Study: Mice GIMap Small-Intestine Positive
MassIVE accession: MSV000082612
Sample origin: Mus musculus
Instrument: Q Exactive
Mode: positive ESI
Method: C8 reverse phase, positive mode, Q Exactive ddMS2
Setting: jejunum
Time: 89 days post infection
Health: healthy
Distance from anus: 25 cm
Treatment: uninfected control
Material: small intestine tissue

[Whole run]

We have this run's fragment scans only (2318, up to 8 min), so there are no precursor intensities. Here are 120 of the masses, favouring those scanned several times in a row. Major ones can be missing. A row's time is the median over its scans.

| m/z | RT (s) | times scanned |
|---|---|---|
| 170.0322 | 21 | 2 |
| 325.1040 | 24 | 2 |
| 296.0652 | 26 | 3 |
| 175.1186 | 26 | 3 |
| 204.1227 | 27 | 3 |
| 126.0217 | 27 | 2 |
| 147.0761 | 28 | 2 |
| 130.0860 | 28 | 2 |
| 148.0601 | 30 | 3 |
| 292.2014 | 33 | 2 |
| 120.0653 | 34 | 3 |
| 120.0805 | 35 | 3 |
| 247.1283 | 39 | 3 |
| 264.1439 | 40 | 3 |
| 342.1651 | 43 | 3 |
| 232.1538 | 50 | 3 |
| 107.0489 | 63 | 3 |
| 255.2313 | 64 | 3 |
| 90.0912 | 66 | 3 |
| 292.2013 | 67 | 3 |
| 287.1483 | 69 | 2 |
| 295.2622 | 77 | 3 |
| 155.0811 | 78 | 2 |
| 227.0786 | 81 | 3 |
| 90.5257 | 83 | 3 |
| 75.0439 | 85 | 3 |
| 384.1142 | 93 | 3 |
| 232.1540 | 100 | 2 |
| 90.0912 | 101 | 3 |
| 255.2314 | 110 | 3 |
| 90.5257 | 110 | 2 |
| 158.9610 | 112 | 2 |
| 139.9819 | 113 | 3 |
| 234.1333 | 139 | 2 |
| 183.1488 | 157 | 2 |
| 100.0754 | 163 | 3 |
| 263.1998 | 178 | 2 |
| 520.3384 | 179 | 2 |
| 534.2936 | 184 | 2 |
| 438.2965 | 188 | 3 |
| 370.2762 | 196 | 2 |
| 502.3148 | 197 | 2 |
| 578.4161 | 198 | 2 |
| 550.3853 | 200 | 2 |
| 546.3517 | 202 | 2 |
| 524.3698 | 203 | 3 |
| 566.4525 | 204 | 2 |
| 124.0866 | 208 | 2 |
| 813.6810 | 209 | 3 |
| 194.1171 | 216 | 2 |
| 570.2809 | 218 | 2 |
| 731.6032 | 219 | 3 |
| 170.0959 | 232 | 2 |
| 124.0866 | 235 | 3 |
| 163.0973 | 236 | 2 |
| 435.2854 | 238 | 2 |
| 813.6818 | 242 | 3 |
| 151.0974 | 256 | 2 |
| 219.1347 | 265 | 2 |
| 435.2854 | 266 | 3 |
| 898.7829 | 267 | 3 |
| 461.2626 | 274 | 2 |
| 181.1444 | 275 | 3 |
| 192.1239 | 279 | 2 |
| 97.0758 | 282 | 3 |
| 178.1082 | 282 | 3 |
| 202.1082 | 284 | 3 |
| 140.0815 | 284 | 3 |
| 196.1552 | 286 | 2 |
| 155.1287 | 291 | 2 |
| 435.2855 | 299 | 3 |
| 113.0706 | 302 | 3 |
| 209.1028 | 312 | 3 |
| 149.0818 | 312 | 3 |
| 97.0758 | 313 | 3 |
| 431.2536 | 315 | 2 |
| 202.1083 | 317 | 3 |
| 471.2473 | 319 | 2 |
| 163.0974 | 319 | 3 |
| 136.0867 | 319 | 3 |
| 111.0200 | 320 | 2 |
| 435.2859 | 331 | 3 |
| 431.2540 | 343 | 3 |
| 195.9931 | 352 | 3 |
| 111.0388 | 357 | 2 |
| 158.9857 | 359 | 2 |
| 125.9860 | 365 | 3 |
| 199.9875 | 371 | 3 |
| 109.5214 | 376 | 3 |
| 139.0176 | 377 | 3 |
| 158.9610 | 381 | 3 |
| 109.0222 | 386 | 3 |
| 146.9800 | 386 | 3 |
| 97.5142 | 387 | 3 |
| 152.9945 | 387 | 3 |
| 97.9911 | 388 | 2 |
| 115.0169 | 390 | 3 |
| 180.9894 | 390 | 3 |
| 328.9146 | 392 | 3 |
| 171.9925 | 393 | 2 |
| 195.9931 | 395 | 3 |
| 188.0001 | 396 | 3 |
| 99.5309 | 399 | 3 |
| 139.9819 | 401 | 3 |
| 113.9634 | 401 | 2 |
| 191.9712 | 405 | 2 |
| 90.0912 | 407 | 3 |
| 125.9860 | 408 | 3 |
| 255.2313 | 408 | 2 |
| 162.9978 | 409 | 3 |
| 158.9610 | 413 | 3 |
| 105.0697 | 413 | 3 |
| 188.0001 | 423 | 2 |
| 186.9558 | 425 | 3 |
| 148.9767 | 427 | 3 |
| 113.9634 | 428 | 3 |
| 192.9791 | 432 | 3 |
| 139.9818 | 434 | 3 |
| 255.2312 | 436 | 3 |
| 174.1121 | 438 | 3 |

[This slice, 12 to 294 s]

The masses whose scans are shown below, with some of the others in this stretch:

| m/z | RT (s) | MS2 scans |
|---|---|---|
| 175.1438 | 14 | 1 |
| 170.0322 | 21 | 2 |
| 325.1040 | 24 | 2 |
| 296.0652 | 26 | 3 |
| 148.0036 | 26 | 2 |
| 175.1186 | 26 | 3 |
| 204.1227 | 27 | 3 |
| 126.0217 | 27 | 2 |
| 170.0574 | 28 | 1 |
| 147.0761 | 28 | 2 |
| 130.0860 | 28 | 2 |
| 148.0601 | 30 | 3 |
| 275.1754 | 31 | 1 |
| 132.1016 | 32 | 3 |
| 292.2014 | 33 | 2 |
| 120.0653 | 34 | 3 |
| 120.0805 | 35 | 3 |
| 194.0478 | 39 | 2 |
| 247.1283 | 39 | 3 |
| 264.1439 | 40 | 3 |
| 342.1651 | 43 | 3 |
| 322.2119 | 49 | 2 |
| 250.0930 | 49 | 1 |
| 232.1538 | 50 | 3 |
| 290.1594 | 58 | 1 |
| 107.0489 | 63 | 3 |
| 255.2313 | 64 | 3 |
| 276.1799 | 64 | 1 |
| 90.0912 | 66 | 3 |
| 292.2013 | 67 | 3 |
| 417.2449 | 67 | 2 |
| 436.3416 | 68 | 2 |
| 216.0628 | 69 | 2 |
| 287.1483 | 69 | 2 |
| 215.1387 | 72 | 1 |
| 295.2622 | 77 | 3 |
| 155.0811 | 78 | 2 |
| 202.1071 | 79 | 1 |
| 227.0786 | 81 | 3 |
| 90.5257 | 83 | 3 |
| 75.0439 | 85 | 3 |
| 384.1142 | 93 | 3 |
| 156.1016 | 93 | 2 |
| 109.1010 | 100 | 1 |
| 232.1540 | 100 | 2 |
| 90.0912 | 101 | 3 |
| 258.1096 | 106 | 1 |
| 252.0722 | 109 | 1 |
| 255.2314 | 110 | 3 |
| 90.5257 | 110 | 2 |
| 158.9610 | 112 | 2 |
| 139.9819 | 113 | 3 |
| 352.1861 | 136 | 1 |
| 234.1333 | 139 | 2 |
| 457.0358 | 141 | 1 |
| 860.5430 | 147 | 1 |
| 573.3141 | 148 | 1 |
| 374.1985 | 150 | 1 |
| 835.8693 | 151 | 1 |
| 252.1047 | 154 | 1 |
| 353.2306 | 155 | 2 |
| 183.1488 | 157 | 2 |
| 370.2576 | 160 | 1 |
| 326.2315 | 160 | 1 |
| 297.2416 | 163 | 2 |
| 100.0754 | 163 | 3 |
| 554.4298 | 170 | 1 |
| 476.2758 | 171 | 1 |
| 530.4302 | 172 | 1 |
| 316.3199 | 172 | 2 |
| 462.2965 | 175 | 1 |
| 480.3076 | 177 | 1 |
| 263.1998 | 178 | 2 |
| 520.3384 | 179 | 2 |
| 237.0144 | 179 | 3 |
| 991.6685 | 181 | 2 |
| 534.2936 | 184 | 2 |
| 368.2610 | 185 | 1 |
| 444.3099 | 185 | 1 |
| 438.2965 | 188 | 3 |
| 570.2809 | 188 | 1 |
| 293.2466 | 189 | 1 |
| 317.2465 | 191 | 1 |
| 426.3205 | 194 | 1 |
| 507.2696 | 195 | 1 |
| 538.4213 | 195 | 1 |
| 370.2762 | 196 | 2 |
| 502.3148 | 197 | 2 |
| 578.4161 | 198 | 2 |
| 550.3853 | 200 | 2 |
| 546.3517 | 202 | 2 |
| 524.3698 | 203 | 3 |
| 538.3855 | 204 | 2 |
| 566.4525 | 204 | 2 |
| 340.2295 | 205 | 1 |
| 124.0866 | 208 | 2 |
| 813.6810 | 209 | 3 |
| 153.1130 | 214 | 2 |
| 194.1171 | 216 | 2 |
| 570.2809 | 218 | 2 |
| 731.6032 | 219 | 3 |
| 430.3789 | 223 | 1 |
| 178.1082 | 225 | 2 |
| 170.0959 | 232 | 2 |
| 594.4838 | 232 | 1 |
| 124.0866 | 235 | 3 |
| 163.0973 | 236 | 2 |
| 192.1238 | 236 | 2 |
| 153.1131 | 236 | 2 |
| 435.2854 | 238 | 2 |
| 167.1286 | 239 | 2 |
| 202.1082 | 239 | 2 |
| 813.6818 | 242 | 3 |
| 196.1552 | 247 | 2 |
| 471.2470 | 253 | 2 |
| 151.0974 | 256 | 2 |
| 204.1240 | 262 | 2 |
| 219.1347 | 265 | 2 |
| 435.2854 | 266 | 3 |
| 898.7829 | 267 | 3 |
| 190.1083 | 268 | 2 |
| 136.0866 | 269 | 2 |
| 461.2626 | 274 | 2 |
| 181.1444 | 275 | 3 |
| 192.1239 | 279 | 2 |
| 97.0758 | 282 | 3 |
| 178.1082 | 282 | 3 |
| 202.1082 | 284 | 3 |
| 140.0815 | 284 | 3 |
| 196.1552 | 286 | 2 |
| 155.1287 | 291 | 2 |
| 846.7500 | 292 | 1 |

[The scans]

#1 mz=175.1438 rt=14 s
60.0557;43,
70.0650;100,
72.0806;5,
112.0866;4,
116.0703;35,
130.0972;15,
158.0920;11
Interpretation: Ion formula C8H19N2O2+; adduct and structure open. Likely class: Carboxylic acids and derivatives.
Peaks:
m/z 70.0650 C4H8N+
m/z 72.0806 C4H10N+
m/z 116.0703 C5H10NO2+ loss of C3H9N

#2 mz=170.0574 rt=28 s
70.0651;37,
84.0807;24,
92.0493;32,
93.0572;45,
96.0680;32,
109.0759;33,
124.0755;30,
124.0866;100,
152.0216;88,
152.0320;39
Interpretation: Ion formula C6H13KNO2+; adduct and structure open. This ion alone may not settle the call.

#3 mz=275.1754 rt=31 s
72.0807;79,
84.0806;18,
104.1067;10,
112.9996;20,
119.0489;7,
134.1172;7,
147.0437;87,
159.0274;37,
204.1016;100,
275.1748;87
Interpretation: Low-mass fragments fit 104.1067 C5H14NO+, 84.0806 C5H10N+, 72.0807 C4H10N+. Often a marker: 84.0806 (lysine or pipecolate immonium); isomers are possible. Candidate ion formulas, none certain: C16H23N2O2+, score 0.09.

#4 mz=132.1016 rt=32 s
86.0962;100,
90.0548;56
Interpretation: Tentatively Leucine, CC(C)CC(N)C(=O)O or a related isomer (C6H13NO2, [M+H]+). Likely class: Carboxylic acids and derivatives.
Peaks:
m/z 86.0962 C5H12N+ loss of CH2O2
m/z 90.0548 C3H8NO2+ loss of C3H6

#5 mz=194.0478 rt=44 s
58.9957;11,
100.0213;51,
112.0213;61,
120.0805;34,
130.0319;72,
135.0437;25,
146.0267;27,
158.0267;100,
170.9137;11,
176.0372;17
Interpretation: Ion C6H12NO4S+, likely [M+H]+ of C6H11NO4S; structure open. Likely class: Carboxylic acids and derivatives.
Candidates for C6H11NO4S [M+H]+, with the chance of each:
2-(1,2-dihydroxyethyl)-1,3-thiazolidine-4-carboxylic acid, O=C(O)C1CSC(C(O)CO)N1 0.16
other 0.84
Peaks:
m/z 58.9957 C2H3S+
m/z 100.0213 C4H6NS+ loss of C2H6O4
m/z 112.0213 C5H6NS+
m/z 130.0319 C5H8NOS+ loss of CH2O2 + H2O
m/z 146.0267 C5H8NO2S+ loss of CH4O2
m/z 158.0267 C6H8NO2S+ loss of 2 H2O
m/z 176.0372 C6H10NO3S+ loss of H2O

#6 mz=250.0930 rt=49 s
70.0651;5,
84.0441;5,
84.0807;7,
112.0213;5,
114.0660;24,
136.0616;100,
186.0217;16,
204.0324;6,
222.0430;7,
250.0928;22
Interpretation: Ion formula C10H12N5O3+; adduct and structure open. This ion alone may not settle the call.
Peaks:
m/z 70.0651 C4H8N+
m/z 84.0441 C4H6NO+
m/z 114.0660 C4H8N3O+
m/z 136.0616 C5H6N5+
m/z 250.0928 C10H12N5O3+ (precursor)

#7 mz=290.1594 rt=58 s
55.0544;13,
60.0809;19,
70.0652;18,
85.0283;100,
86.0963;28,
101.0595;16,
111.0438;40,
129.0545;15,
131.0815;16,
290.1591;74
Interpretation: acylcarnitine; CAR 6:1;O2; C13H23NO6; [M+H]+. The places of the oxygens and of any double bond are not determined.
Peaks:
m/z 55.0544 C4H7+
m/z 60.0809 C3H10N+
m/z 70.0652 C4H8N+
m/z 85.0283 C4H5O2+
m/z 86.0963 C5H12N+
m/z 101.0595 C5H9O2+
m/z 111.0438 C6H7O2+
m/z 129.0545 C6H9O3+
m/z 290.1591 C13H24NO6+ (precursor)

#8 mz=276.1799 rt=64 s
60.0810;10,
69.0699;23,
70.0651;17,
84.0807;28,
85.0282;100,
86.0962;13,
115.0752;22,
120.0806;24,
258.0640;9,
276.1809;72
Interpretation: Lipid: CAR 6:0;O (C13H25NO5, [M+H]+). Only the carbons, unsaturation and extra oxygens of the chain are known.
Peaks:
m/z 60.0810 C3H10N+
m/z 69.0699 C5H9+
m/z 70.0651 C4H8N+
m/z 84.0807 C5H10N+
m/z 85.0282 C4H5O2+
m/z 86.0962 C5H12N+
m/z 115.0752 C6H11O2+
m/z 120.0806 C8H10N+
m/z 276.1809 C13H26NO5+ (precursor)

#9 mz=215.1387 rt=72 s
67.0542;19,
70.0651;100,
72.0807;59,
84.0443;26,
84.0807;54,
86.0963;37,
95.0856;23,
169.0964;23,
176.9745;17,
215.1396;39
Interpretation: Ion C10H19N2O3+, likely [M+H]+ of C10H18N2O3; structure open. Likely class: Carboxylic acids and derivatives.
Peaks:
m/z 67.0542 C5H7+
m/z 70.0651 C4H8N+
m/z 72.0807 C4H10N+
m/z 84.0443 C4H6NO+
m/z 84.0807 C5H10N+
m/z 86.0963 C5H12N+
m/z 95.0856 C7H11+
m/z 169.0964 C8H13N2O2+ loss of C2H6O
m/z 215.1396 C10H19N2O3+ (precursor)

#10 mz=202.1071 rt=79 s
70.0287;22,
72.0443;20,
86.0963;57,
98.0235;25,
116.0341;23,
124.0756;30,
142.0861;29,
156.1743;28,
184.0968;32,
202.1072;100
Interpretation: Ion formula C9H16NO4+; adduct and structure open.
Peaks:
m/z 70.0287 C3H4NO+
m/z 72.0443 C3H6NO+
m/z 86.0963 C5H12N+
m/z 98.0235 C4H4NO2+
m/z 116.0341 C4H6NO3+ loss of C5H10O
m/z 124.0756 C7H10NO+ loss of C2H6O3
m/z 142.0861 C7H12NO2+ loss of C2H4O2
m/z 184.0968 C9H14NO3+ loss of H2O
m/z 202.1072 C9H16NO4+ (precursor)

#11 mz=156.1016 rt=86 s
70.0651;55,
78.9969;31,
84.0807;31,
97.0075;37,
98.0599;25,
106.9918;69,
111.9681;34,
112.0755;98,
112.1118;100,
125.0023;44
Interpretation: Ion formula C8H14NO2+; adduct and structure open.
Candidates for C8H15NO3 [M+H-H2O]+, with the chance of each:
CC(=O)CC(C)NC(C)C(=O)O 0.05
N-acetyl-l-leucine, CC(=O)NC(CC(C)C)C(=O)O 0.05
other 0.90
Peaks:
m/z 70.0651 C4H8N+ loss of C4H6O2
m/z 84.0807 C5H10N+ loss of C3H4O2
m/z 98.0599 C5H8NO+ loss of C3H6O
m/z 112.0755 C6H10NO+ loss of C2H4O
m/z 112.1118 C7H14N+ loss of CO2

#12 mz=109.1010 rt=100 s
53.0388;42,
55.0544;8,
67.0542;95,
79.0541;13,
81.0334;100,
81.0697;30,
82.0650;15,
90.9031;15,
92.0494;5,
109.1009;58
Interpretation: Ion formula C8H13+; adduct and structure open.
Peaks:
m/z 53.0388 C4H5+ loss of C4H8
m/z 55.0544 C4H7+ loss of C4H6
m/z 67.0542 C5H7+ loss of C3H6
m/z 79.0541 C6H7+ loss of C2H6
m/z 81.0697 C6H9+ loss of C2H4
m/z 109.1009 C8H13+ (precursor)

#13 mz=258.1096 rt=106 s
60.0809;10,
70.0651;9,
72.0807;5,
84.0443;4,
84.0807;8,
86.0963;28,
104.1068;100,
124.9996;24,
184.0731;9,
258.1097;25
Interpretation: [M+H]+ of Glycero-3-phosphocholine (C8H20NO6P); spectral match. C[N+](C)(C)CCOP(=O)([O-])OCC(O)CO A positional isomer or stereoisomer could give the same spectrum. Compound class: Lipids and lipid-like molecules > Glycerophospholipids.
Peaks:
m/z 60.0809 C3H10N+
m/z 86.0963 C5H12N+
m/z 104.1068 C5H14NO+
m/z 124.9996 C2H6O4P+
m/z 184.0731 C5H15NO4P+ loss of C3H6O2
m/z 258.1097 C8H21NO6P+ (precursor)

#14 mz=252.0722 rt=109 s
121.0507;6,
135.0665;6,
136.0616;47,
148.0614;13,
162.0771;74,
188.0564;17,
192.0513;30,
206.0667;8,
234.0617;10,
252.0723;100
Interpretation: Likely 2-(9H-purin-6-ylamino)butanedioic acid, O=C(O)CC(Nc1ncnc2[nH]cnc12)C(=O)O (C9H9N5O4, [M+H]+). Likely class: Carboxylic acids and derivatives.
Candidates for C9H9N5O4 [M+H]+, with the chance of each:
2-(9H-purin-6-ylamino)butanedioic acid, O=C(O)CC(Nc1ncnc2[nH]cnc12)C(=O)O 0.71
other 0.29
Peaks:
m/z 121.0507 C5H5N4+
m/z 135.0665 C6H7N4+
m/z 136.0616 C5H6N5+ protonated adenine
m/z 148.0614 C6H6N5+
m/z 162.0771 C7H8N5+ loss of C2H2O4
m/z 188.0564 C8H6N5O+ loss of CH2O2 + H2O
m/z 192.0513 C7H6N5O2+ loss of C2H4O2
m/z 206.0667 C8H8N5O2+ loss of CH2O2
m/z 234.0617 C9H8N5O3+ loss of H2O
m/z 252.0723 C9H10N5O4+ (precursor)

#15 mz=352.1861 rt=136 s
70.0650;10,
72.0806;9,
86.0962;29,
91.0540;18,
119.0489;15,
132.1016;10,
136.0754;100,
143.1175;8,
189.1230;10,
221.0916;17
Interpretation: Tentatively Tyr-Gly-Leu, CC(C)CC(NC(=O)CNC(=O)C(N)Cc1ccc(O)cc1)C(=O)O or a related isomer (C17H25N3O5, [M+H]+).
Candidates for C17H25N3O5 [M+H]+, with the chance of each:
Tyr-Gly-Leu, CC(C)CC(NC(=O)CNC(=O)C(N)Cc1ccc(O)cc1)C(=O)O 0.24
Tyr-Gly-Ile, CCC(C)C(NC(=O)CNC(=O)C(N)Cc1ccc(O)cc1)C(=O)O 0.07
other 0.69
Peaks:
m/z 70.0650 C4H8N+
m/z 72.0806 C4H10N+
m/z 86.0962 C5H12N+
m/z 91.0540 C7H7+
m/z 119.0489 C8H7O+
m/z 132.1016 C6H14NO2+
m/z 136.0754 C8H10NO+
m/z 143.1175 C7H15N2O+
m/z 189.1230 C8H17N2O3+
m/z 221.0916 C11H13N2O3+

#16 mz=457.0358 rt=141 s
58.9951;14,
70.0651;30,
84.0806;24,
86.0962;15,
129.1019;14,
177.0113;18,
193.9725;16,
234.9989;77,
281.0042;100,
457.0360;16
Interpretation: Ion C17H17N2O9S2+, likely [M+H]+ of C17H16N2O9S2; structure open. Likely class: Carboxylic acids and derivatives.
Peaks:
m/z 58.9951 C2H3S+
m/z 70.0651 C4H8N+
m/z 84.0806 C5H10N+
m/z 177.0113 C8H5N2OS+
m/z 281.0042 C11H9N2O3S2+
m/z 457.0360 C17H17N2O9S2+ (precursor)

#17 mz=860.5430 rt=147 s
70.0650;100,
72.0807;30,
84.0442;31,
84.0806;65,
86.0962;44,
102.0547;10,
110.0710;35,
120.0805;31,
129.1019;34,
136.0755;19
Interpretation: Low-mass fragments fit 136.0755 C8H10NO+, 129.1019 C6H13N2O+, 120.0805 C8H10N+, 110.0710 C5H8N3+, 102.0547 C4H8NO2+, 86.0962 C5H12N+, 84.0806 C5H10N+, 84.0442 C4H6NO+, 72.0807 C4H10N+, 70.0650 C4H8N+. Often a marker: 136.0755 (tyrosine immonium), 120.0805 (phenylalanine immonium), 110.0710 (histidine immonium); isomers are possible.

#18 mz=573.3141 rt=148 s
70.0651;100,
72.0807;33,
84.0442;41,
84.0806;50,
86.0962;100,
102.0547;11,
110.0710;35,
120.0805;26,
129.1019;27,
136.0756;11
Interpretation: Low-mass fragments fit 136.0756 C8H10NO+, 129.1019 C6H13N2O+, 120.0805 C8H10N+, 110.0710 C5H8N3+, 102.0547 C4H8NO2+, 86.0962 C5H12N+, 84.0806 C5H10N+, 84.0442 C4H6NO+, 72.0807 C4H10N+, 70.0651 C4H8N+. Often a marker: 120.0805 (phenylalanine immonium), 110.0710 (histidine immonium), 86.0962 (leucine or isoleucine immonium); isomers are possible.

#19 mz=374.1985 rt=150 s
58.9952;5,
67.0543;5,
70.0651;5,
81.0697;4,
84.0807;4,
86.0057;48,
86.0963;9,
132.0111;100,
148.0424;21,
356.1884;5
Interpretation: Best ion formula, uncertain: C18H32NO5S+.
Peaks:
m/z 58.9952 C2H3S+
m/z 67.0543 C5H7+
m/z 70.0651 C4H8N+
m/z 81.0697 C6H9+
m/z 84.0807 C5H10N+
m/z 86.0057 C3H4NS+
m/z 86.0963 C5H12N+
m/z 132.0111 C4H6NO2S+
m/z 148.0424 C5H10NO2S+
m/z 356.1884 C18H30NO4S+ loss of H2O

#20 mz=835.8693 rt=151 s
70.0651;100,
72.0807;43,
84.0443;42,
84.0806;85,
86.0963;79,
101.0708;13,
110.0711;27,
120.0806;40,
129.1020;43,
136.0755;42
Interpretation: Low-mass fragments fit 136.0755 C8H10NO+, 129.1020 C6H13N2O+, 120.0806 C8H10N+, 110.0711 C5H8N3+, 101.0708 C4H9N2O+, 86.0963 C5H12N+, 84.0806 C5H10N+, 84.0443 C4H6NO+, 72.0807 C4H10N+, 70.0651 C4H8N+. Often a marker: 136.0755 (tyrosine immonium), 120.0806 (phenylalanine immonium), 110.0711 (histidine immonium); isomers are possible.

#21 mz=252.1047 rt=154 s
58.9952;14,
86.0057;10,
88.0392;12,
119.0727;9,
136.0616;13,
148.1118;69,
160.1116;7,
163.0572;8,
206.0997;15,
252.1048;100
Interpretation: Ion C13H18NO2S+, likely [M+H]+ of C13H17NO2S; structure open. Likely class: Carboxylic acids and derivatives.
Candidates for C13H17NO2S [M+H]+, with the chance of each:
CCCc1ccc(C2NC(C(=O)O)CS2)cc1 (in silico) 0.21
other 0.79
Peaks:
m/z 58.9952 C2H3S+
m/z 86.0057 C3H4NS+
m/z 88.0392 C3H6NO2+
m/z 119.0727 C8H9N+•
m/z 148.1118 C10H14N+
m/z 160.1116 C11H14N+ loss of C2H4O2S
m/z 163.0572 C10H11S+ loss of C3H7NO2
m/z 206.0997 C12H16NS+ loss of CH2O2
m/z 252.1048 C13H18NO2S+ (precursor)

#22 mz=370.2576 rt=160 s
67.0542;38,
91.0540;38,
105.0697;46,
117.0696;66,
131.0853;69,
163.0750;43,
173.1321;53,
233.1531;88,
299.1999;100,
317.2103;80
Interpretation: Prostaglandin E2, CCCCCC(O)C=CC1C(O)CC(=O)C1CC=CCCCC(=O)O or a close isomer (C20H32O5, [M+NH4]+). Likely class: Fatty Acyls.
Candidates for C20H32O5 [M+NH4]+, with the chance of each:
Prostaglandin E2, CCCCCC(O)C=CC1C(O)CC(=O)C1CC=CCCCC(=O)O 0.34
PGI2, CCCCCC(O)C=CC1C(O)CC2OC(=CCCCC(=O)O)CC21 0.06
CCCCCC=CCC(O)C=CC1C(=O)CC(O)C1CCCC(=O)O 0.06
CCCCC(O)CC=CC1C(O)CC(=O)C1CC=CCCCC(=O)O 0.04
CCCCCC(O)C=CC1C(O)CC2OCC(=CCCCC(=O)O)C21 0.03
other 0.47
Peaks:
m/z 67.0542 C5H7+
m/z 91.0540 C7H7+
m/z 105.0697 C8H9+
m/z 117.0696 C9H9+
m/z 131.0853 C10H11+
m/z 163.0750 C10H11O2+
m/z 173.1321 C13H17+
m/z 299.1999 C20H27O2+
m/z 317.2103 C20H29O3+ loss of 2 H2O + NH3

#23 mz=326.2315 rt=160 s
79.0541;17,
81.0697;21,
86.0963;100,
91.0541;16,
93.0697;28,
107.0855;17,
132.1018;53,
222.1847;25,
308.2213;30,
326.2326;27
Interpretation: Ion formula C18H32NO4+; adduct and structure open. Likely class: Carboxylic acids and derivatives.
Candidates for C18H31NO4 [M+H]+, with the chance of each:
N-<9,10-dihydrojasmonoyl>-(S)-isoleucine, CCCCCC1C(=O)CCC1CC(=O)NC(C(=O)O)C(C)CC 0.21
other 0.79
Peaks:
m/z 79.0541 C6H7+
m/z 81.0697 C6H9+
m/z 86.0963 C5H12N+
m/z 91.0541 C7H7+
m/z 93.0697 C7H9+
m/z 107.0855 C8H11+
m/z 132.1018 C6H14NO2+
m/z 222.1847 C14H24NO+
m/z 308.2213 C18H30NO3+ loss of H2O
m/z 326.2326 C18H32NO4+ (precursor)

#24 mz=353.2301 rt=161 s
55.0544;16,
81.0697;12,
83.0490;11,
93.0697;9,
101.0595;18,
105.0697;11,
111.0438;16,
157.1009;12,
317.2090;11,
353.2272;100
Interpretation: Comes out with scan 22, and together they fit one molecule, C20H32O5, as [M+NH4]+ there and [M+H]+ here. That would make the ion C20H33O5+.
Peaks:
m/z 55.0544 C4H7+
m/z 81.0697 C6H9+
m/z 83.0490 C5H7O+
m/z 93.0697 C7H9+
m/z 101.0595 C5H9O2+
m/z 105.0697 C8H9+
m/z 111.0438 C6H7O2+
m/z 157.1009 C12H13+

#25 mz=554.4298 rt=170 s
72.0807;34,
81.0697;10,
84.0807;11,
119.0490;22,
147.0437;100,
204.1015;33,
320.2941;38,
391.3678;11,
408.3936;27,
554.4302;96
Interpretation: Formula only (level 4): ion C34H56N3O3+; adduct uncertain.
Peaks:
m/z 72.0807 C4H10N+
m/z 81.0697 C6H9+
m/z 84.0807 C5H10N+
m/z 119.0490 C8H7O+
m/z 147.0437 C9H7O2+
m/z 204.1015 C12H14NO2+
m/z 320.2941 C21H38NO+
m/z 391.3678 C25H47N2O+
m/z 408.3936 C25H50N3O+
m/z 554.4302 C34H56N3O3+ (precursor)

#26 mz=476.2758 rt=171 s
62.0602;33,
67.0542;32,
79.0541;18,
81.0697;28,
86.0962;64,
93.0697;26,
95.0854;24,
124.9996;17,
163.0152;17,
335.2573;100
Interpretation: Ion formula C23H43NO7P+; adduct and structure open. Likely class: Glycerophospholipids.
Peaks:
m/z 62.0602 C2H8NO+
m/z 67.0542 C5H7+
m/z 79.0541 C6H7+
m/z 81.0697 C6H9+
m/z 86.0962 C5H12N+
m/z 93.0697 C7H9+
m/z 95.0854 C7H11+
m/z 124.9996 C2H6O4P+
m/z 163.0152 C5H8O4P+
m/z 335.2573 C21H35O3+

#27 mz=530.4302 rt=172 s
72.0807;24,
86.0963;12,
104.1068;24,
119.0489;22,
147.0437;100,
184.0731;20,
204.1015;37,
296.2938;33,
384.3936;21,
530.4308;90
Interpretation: Ion C32H56N3O3+, likely [M+H]+ of C32H55N3O3; structure open.
Candidates for C32H55N3O3 [M+H]+, with the chance of each:
CCCCCCCCCCCCCCCC(=O)NCCCCN(CCCN)C(=O)C=Cc1ccc(O)cc1 (in silico) 0.12
other 0.88
Peaks:
m/z 72.0807 C4H10N+
m/z 86.0963 C5H12N+
m/z 104.1068 C5H14NO+
m/z 119.0489 C8H7O+
m/z 147.0437 C9H7O2+
m/z 204.1015 C12H14NO2+
m/z 296.2938 C19H38NO+
m/z 384.3936 C23H50N3O+
m/z 530.4308 C32H56N3O3+ (precursor)

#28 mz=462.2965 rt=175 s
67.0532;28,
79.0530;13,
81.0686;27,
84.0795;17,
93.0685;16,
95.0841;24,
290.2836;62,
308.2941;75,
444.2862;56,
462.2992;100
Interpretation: Ion formula C23H45NO6P+; adduct and structure open. This ion alone may not settle the call.
Peaks:
m/z 67.0532 C5H7+
m/z 290.2836 C20H36N+
m/z 308.2941 C20H38NO+
m/z 444.2862 C23H43NO5P+ loss of H2O
m/z 462.2992 C23H45NO6P+ (precursor)

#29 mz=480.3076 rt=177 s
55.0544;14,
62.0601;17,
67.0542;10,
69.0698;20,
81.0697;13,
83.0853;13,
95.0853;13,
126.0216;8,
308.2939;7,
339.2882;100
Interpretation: Level 3: LPE 18:1 | C23H46NO7P | [M+H]+. Double-bond position and branching are not determined.
Peaks:
m/z 55.0544 C4H7+
m/z 62.0601 C2H8NO+
m/z 67.0542 C5H7+
m/z 69.0698 C5H9+
m/z 81.0697 C6H9+
m/z 83.0853 C6H11+
m/z 95.0853 C7H11+
m/z 308.2939 C20H38NO+
m/z 339.2882 C21H39O3+

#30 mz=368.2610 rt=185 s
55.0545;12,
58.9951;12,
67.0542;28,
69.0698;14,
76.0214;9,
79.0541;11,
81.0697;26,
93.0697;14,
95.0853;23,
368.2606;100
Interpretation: Ion C21H38NO2S+, likely [M+H]+ of C21H37NO2S; structure open. Likely class: Carboxylic acids and derivatives.
Candidates for C21H37NO2S [M+H]+, with the chance of each:
CCCCCC=CCC=CCCCCCCCC1NC(C(=O)O)CS1 (in silico) 0.22
other 0.78
Peaks:
m/z 55.0545 C4H7+
m/z 58.9951 C2H3S+
m/z 67.0542 C5H7+
m/z 69.0698 C5H9+
m/z 76.0214 C2H6NS+
m/z 79.0541 C6H7+
m/z 81.0697 C6H9+
m/z 93.0697 C7H9+
m/z 95.0853 C7H11+
m/z 368.2606 C21H38NO2S+ (precursor)

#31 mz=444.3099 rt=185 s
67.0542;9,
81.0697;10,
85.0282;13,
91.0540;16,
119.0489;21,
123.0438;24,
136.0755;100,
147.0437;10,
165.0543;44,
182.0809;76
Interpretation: A weak lead: FA 18:2 amide of tyrosine, C27H41NO4, [M+H]+.
Peaks:
m/z 67.0542 C5H7+
m/z 81.0697 C6H9+
m/z 85.0282 C4H5O2+
m/z 91.0540 C7H7+
m/z 119.0489 C8H7O+
m/z 123.0438 C7H7O2+
m/z 136.0755 C8H10NO+
m/z 147.0437 C9H7O2+
m/z 165.0543 C9H9O3+
m/z 182.0809 C9H12NO3+

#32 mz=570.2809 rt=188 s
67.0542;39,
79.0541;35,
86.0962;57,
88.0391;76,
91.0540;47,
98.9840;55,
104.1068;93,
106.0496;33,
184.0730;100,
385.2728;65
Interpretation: A weak lead: LPS 22:6, C28H44NO9P, [M+H]+.
Peaks:
m/z 67.0542 C5H7+
m/z 79.0541 C6H7+
m/z 86.0962 C5H12N+
m/z 88.0391 C3H6NO2+
m/z 91.0540 C7H7+
m/z 98.9840 H4O4P+
m/z 104.1068 C5H14NO+
m/z 106.0496 C3H8NO3+
m/z 184.0730 C5H15NO4P+
m/z 385.2728 C25H37O3+

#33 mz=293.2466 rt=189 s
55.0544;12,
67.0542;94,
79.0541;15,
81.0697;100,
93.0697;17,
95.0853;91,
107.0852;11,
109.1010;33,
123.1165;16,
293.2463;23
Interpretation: A weak lead: FA 18:3 methyl ester, C19H32O2, [M+H]+.
Peaks:
m/z 55.0544 C4H7+
m/z 67.0542 C5H7+
m/z 79.0541 C6H7+
m/z 81.0697 C6H9+
m/z 93.0697 C7H9+
m/z 95.0853 C7H11+
m/z 107.0852 C8H11+
m/z 109.1010 C8H13+
m/z 123.1165 C9H15+
m/z 293.2463 C19H33O2+ (precursor)

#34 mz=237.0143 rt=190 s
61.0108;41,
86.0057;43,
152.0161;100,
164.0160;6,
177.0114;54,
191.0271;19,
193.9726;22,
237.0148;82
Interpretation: [M+H]+ of C10H8N2OS2; best candidate, uncertain: 2-(4,5-dihydro-1,3-thiazol-2-yl)-1,3-benzothiazol-6-ol, Oc1ccc2nc(C3=NCCS3)sc2c1. Likely class: Benzothiazoles.
Candidates for C10H8N2OS2 [M+H]+, with the chance of each:
2-(4,5-dihydro-1,3-thiazol-2-yl)-1,3-benzothiazol-6-ol, Oc1ccc2nc(C3=NCCS3)sc2c1 0.51
2-(4,5-dihydro-1,3-thiazol-2-yl)-1,2-benzothiazol-3-one, O=c1c2ccccc2sn1C1=NCCS1 0.04
2-(4,5-dihydro-1,3-thiazol-2-yl)-1,3-benzothiazol-4-ol, Oc1cccc2sc(C3=NCCS3)nc12 0.04
other 0.41
Peaks:
m/z 61.0108 C2H5S+
m/z 86.0057 C3H4NS+
m/z 152.0161 C7H6NOS+ loss of C3H3NS
m/z 164.0160 C8H6NOS+ loss of C2H3NS
m/z 177.0114 C8H5N2OS+ loss of C2H4S
m/z 191.0271 C9H7N2OS+ loss of CH2S
m/z 237.0148 C10H9N2OS2+ (precursor)

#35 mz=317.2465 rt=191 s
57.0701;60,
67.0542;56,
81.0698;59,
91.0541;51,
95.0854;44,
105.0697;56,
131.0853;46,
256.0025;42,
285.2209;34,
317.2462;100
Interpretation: Precursor loses CH4O to 285.2209. Low-mass fragments fit 131.0853 C10H11+, 105.0697 C8H9+, 95.0854 C7H11+, 91.0541 C7H7+, 81.0698 C6H9+, 67.0542 C5H7+, 57.0701 C4H9+. Often a marker: 91.0541 (benzyl or tropylium); isomers are possible.

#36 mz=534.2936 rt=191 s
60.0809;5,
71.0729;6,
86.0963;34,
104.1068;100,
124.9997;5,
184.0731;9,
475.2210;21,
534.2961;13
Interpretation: A weak lead: LPC 16:0, C24H50NO7P, [M+K]+.
Peaks:
m/z 60.0809 C3H10N+
m/z 86.0963 C5H12N+
m/z 104.1068 C5H14NO+
m/z 475.2210 C21H41KO7P+ loss of C3H9N
m/z 534.2961 C24H50KNO7P+ (precursor)

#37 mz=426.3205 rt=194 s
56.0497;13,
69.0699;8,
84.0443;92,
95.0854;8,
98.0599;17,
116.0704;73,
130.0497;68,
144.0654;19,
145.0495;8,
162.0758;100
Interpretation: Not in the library, but it fragments like aminoadipic-acid-C14:0 (CCCCCCCCCCCCCC(=O)NC(CCCC(=O)O)C(=O)O) offset by +54.0470 = +C4H6. Ion C24H44NO5+, neutral C24H43NO5. Treat the relationship as a lead only.
Peaks:
m/z 84.0443 C4H6NO+
m/z 95.0854 C7H11+
m/z 98.0599 C5H8NO+
m/z 116.0704 C5H10NO2+
m/z 130.0497 C5H8NO3+
m/z 144.0654 C6H10NO3+
m/z 145.0495 C6H9O4+
m/z 162.0758 C6H12NO4+

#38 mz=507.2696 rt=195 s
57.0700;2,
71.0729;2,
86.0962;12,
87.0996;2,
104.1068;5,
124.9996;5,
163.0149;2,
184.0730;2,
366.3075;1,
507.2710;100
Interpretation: Low-mass fragments fit 104.1068 C5H14NO+, 86.0962 C5H12N+, 57.0700 C4H9+. Often a marker: 104.1068 (choline); isomers are possible.

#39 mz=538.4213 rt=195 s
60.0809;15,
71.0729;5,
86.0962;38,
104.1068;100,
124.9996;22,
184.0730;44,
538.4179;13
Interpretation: Ion C28H61NO6P+, likely [M+H]+ of C28H60NO6P; structure open. Likely class: Glycerophospholipids.
Peaks:
m/z 60.0809 C3H10N+
m/z 86.0962 C5H12N+
m/z 104.1068 C5H14NO+
m/z 124.9996 C2H6O4P+
m/z 184.0730 C5H15NO4P+
m/z 538.4179 C28H61NO6P+ (precursor)

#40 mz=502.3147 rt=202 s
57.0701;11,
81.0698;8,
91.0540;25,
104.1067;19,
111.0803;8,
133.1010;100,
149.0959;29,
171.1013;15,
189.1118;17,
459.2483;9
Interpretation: C29H40O6, seen as [M+NH4]+; assigned to CCCc1ccc(C2OC(C(O)CO)C3OC(c4ccc(CCC)cc4)OC(CCC)C3O2)cc1.
Candidates for C29H40O6 [M+NH4]+, with the chance of each:
CCCc1ccc(C2OC(C(O)CO)C3OC(c4ccc(CCC)cc4)OC(CCC)C3O2)cc1 0.91
other 0.09
Peaks:
m/z 57.0701 C4H9+
m/z 81.0698 C6H9+
m/z 91.0540 C7H7+ benzyl/tropylium
m/z 111.0803 C7H11O+
m/z 133.1010 C10H13+
m/z 149.0959 C10H13O+
m/z 171.1013 C9H15O3+
m/z 189.1118 C9H17O4+

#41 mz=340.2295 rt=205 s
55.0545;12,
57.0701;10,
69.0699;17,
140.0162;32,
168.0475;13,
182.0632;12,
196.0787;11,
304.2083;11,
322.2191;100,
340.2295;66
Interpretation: Ion C19H34NO2S+, likely [M+H]+ of C19H33NO2S; structure open. Likely class: Azoles.
Peaks:
m/z 55.0545 C4H7+
m/z 57.0701 C4H9+
m/z 69.0699 C5H9+
m/z 140.0162 C6H6NOS+
m/z 168.0475 C8H10NOS+
m/z 182.0632 C9H12NOS+
m/z 196.0787 C10H14NOS+
m/z 304.2083 C19H30NS+ loss of 2 H2O
m/z 322.2191 C19H32NOS+ loss of H2O
m/z 340.2295 C19H34NO2S+ (precursor)

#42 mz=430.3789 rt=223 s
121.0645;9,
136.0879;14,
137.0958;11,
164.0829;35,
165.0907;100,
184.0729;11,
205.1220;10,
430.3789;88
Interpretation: Low-mass fragments fit 137.0958 C9H13O+, 121.0645 C8H9O+.

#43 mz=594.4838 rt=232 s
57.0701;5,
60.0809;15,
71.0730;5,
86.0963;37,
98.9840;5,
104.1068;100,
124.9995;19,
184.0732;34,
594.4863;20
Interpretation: Likely the lipid LPC O-24:0 (C32H68NO6P, [M+H]+).
Peaks:
m/z 57.0701 C4H9+
m/z 60.0809 C3H10N+
m/z 86.0963 C5H12N+
m/z 98.9840 H4O4P+
m/z 104.1068 C5H14NO+
m/z 124.9995 C2H6O4P+
m/z 184.0732 C5H15NO4P+
m/z 594.4863 C32H69NO6P+ (precursor)

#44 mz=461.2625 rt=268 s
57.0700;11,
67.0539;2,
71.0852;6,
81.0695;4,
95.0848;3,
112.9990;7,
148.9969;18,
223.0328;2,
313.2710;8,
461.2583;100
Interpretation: Low-mass fragments fit 95.0848 C7H11+, 81.0695 C6H9+, 71.0852 C5H11+, 67.0539 C5H7+, 57.0700 C4H9+.

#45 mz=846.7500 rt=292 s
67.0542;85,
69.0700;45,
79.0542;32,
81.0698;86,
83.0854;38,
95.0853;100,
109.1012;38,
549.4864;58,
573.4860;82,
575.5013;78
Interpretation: Level 3: TG 50:3 | C53H96O6 | [M+NH4]+. Sum composition; the individual chains are not resolved.
Peaks:
m/z 67.0542 C5H7+
m/z 69.0700 C5H9+
m/z 79.0542 C6H7+
m/z 81.0698 C6H9+
m/z 83.0854 C6H11+
m/z 95.0853 C7H11+
m/z 109.1012 C8H13+
m/z 549.4864 C35H65O4+
m/z 573.4860 C37H65O4+
m/z 575.5013 C37H67O4+

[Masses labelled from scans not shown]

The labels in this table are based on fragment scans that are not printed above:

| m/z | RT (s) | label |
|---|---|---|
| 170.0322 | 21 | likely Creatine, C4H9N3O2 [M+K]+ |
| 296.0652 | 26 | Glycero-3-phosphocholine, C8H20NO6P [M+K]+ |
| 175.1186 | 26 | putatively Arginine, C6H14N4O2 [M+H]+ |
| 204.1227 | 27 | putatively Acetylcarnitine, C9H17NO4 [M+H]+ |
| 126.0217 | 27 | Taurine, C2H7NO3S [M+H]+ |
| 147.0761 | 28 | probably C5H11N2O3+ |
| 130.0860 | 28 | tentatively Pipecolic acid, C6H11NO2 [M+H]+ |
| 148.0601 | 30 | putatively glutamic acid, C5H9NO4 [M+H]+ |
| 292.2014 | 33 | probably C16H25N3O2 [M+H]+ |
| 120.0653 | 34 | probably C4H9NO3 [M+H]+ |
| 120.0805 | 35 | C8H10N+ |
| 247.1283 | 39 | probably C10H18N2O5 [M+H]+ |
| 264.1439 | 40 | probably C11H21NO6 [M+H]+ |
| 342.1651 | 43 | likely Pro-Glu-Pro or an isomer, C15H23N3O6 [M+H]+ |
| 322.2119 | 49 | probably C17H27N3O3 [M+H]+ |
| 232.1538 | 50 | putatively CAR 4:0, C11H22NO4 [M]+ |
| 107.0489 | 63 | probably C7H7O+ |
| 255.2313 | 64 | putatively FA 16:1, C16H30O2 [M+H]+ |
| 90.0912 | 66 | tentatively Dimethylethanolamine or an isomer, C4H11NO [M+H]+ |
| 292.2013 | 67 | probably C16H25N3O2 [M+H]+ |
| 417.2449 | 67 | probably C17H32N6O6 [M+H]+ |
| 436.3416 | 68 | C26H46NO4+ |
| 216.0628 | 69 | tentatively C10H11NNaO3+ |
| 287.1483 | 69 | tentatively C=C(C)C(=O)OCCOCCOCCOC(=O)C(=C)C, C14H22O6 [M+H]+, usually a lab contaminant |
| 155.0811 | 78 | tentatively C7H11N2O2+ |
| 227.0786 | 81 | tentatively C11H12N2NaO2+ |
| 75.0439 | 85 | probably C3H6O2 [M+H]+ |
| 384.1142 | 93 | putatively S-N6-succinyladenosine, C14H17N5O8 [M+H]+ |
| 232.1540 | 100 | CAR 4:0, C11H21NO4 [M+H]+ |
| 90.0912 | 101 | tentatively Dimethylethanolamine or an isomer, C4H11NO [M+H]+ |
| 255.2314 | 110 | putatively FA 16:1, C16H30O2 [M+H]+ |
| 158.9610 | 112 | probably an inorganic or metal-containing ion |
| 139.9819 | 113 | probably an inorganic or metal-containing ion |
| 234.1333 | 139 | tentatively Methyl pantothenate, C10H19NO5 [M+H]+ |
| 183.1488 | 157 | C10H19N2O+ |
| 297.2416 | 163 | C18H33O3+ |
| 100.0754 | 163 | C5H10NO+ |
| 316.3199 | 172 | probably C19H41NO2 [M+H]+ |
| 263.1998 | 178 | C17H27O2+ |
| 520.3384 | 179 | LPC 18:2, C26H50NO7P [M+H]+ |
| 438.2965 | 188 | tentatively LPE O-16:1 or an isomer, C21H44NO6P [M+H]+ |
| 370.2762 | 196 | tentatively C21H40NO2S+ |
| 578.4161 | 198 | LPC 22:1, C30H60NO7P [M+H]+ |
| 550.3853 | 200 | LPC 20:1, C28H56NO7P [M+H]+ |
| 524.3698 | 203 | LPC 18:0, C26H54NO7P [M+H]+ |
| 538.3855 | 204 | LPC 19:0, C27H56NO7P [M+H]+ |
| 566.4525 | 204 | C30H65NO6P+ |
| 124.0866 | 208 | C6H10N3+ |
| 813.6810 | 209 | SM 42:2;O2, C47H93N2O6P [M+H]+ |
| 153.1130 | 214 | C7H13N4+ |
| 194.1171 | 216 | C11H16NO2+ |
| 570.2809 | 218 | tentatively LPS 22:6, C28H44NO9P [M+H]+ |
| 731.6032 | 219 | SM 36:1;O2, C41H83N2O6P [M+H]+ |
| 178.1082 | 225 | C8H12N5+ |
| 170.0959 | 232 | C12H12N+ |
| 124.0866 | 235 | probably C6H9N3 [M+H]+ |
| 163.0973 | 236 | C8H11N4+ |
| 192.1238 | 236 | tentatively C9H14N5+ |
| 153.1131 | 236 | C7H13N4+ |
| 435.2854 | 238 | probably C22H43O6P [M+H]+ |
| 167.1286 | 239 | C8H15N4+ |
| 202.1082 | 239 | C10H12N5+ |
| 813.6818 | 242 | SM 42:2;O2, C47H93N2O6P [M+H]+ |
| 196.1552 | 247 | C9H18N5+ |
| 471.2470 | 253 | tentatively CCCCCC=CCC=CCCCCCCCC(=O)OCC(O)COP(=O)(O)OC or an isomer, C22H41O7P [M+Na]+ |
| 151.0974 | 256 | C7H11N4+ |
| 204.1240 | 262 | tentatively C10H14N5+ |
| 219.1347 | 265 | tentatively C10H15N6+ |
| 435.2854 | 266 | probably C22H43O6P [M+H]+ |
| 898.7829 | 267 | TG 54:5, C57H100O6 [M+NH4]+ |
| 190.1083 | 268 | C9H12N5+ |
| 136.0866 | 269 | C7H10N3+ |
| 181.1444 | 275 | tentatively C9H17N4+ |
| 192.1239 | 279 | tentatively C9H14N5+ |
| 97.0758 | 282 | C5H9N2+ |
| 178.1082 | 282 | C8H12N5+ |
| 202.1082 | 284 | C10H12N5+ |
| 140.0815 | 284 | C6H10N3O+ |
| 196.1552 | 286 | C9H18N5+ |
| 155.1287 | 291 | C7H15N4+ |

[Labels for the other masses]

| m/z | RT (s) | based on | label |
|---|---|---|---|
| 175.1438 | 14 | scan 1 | C8H19N2O2+ |
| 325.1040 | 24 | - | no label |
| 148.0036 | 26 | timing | probably [M+Na]+ of the molecule that gives 126.0217 (Taurine) |
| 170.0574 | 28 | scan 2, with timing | probably [M+K]+ of the molecule that gives 132.1016 (tentatively Leucine or an isomer) |
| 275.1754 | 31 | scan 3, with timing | probably [M+H-NH3]+ of the molecule that gives 292.2014 (C16H25N3O2) |
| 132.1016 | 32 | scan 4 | tentatively Leucine or an isomer, C6H13NO2 [M+H]+ |
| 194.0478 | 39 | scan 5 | probably C6H11NO4S [M+H]+ |
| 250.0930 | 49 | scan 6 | probably C10H12N5O3+ |
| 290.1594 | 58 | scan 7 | CAR 6:1;O2, C13H23NO6 [M+H]+ |
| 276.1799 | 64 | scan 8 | CAR 6:0;O, C13H25NO5 [M+H]+ |
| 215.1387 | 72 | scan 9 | probably C10H18N2O3 [M+H]+ |
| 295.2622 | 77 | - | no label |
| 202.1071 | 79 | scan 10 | C9H16NO4+ |
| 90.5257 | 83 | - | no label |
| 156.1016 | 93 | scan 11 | C8H14NO2+ |
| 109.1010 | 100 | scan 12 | C8H13+ |
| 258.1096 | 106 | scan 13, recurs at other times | putatively Glycero-3-phosphocholine, C8H20NO6P [M+H]+ (perhaps background, or a peak's tail) |
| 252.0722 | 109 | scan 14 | likely 2-(9H-purin-6-ylamino)butanedioic acid, C9H9N5O4 [M+H]+ |
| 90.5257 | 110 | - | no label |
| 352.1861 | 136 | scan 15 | tentatively Tyr-Gly-Leu or an isomer, C17H25N3O5 [M+H]+ |
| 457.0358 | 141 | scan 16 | probably C17H16N2O9S2 [M+H]+ |
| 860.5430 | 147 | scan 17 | no label |
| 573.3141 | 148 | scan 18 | no label |
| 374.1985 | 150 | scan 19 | tentatively C18H32NO5S+ |
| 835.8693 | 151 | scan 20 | no label |
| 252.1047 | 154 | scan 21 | probably C13H17NO2S [M+H]+ |
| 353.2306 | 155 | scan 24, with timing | probably [M+H]+ of the molecule that gives 370.2576 (Prostaglandin E2 or an isomer) |
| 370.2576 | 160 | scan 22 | Prostaglandin E2 or an isomer, C20H32O5 [M+NH4]+ |
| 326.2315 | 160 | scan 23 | C18H32NO4+ |
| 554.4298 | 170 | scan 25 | C34H56N3O3+ |
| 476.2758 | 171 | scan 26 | C23H43NO7P+ |
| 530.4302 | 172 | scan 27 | probably C32H55N3O3 [M+H]+ |
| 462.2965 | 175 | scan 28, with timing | probably [M+H-H2O]+ of the molecule that gives 480.3076 (LPE 18:1) |
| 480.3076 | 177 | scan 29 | LPE 18:1, C23H46NO7P [M+H]+ |
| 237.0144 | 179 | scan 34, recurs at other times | tentatively 2-(4,5-dihydro-1,3-thiazol-2-yl)-1,3-benzothiazol-6-ol, C10H8N2OS2 [M+H]+ (perhaps background, or a peak's tail) |
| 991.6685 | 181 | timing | probably [2M+H]+ of the molecule that gives 534.2936 (tentatively LPC 16:0) |
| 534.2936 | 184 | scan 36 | tentatively LPC 16:0, C24H50NO7P [M+K]+ |
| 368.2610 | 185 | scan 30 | probably C21H37NO2S [M+H]+ |
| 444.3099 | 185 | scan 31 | tentatively FA 18:2 amide of tyrosine, C27H41NO4 [M+H]+ |
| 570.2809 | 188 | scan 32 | tentatively LPS 22:6, C28H44NO9P [M+H]+ |
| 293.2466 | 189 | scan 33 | tentatively FA 18:3 methyl ester, C19H32O2 [M+H]+ |
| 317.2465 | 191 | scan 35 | no label |
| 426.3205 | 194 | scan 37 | C24H44NO5+ |
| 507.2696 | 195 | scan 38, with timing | probably [M+Na]+ of the molecule that gives 502.3148 (C29H40O6) |
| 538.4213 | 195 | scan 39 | probably C28H60NO6P [M+H]+ |
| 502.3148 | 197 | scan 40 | CCCc1ccc(C2OC(C(O)CO)C3OC(c4ccc(CCC)cc4)OC(CCC)C3O2)cc1, C29H40O6 [M+NH4]+ |
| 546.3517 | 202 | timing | probably [M+Na]+ of the molecule that gives 524.3698 (LPC 18:0) |
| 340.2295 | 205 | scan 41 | probably C19H33NO2S [M+H]+ |
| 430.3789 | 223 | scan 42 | no label |
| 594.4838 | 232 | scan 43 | likely LPC O-24:0, C32H68NO6P [M+H]+ |
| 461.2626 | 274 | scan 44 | no label |
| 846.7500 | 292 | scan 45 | TG 50:3, C53H96O6 [M+NH4]+ |

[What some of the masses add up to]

- At 27 s, 2 masses probably come from one molecule, Taurine (C2H7NO3S): 126.0217 [M+H]+ and 148.0036 [M+Na]+.
- At 32 s, 2 masses probably come from one molecule, tentatively Leucine or an isomer (C6H13NO2): 132.1016 [M+H]+ and 170.0574 [M+K]+.
- At 33 s, 2 masses probably come from one molecule, C16H25N3O2: 292.2014 [M+H]+ and 275.1754 [M+H-NH3]+.
- At 160 s, 2 masses probably come from one molecule, Prostaglandin E2 or an isomer (C20H32O5): 370.2576 [M+NH4]+ and 353.2306 [M+H]+.
- At 177 s, 2 masses probably come from one molecule, LPE 18:1 (C23H46NO7P): 480.3076 [M+H]+ and 462.2965 [M+H-H2O]+.
- At 184 s, 2 masses probably come from one molecule, tentatively LPC 16:0 (C24H50NO7P): 534.2936 [M+K]+ and 991.6685 [2M+H]+.
- At 197 s, 2 masses probably come from one molecule, CCCc1ccc(C2OC(C(O)CO)C3OC(c4ccc(CCC)cc4)OC(CCC)C3O2)cc1 (C29H40O6): 502.3148 [M+NH4]+ and 507.2696 [M+Na]+.
- At 203 s, 2 masses probably come from one molecule, LPC 18:0 (C26H54NO7P): 524.3698 [M+H]+ and 546.3517 [M+Na]+.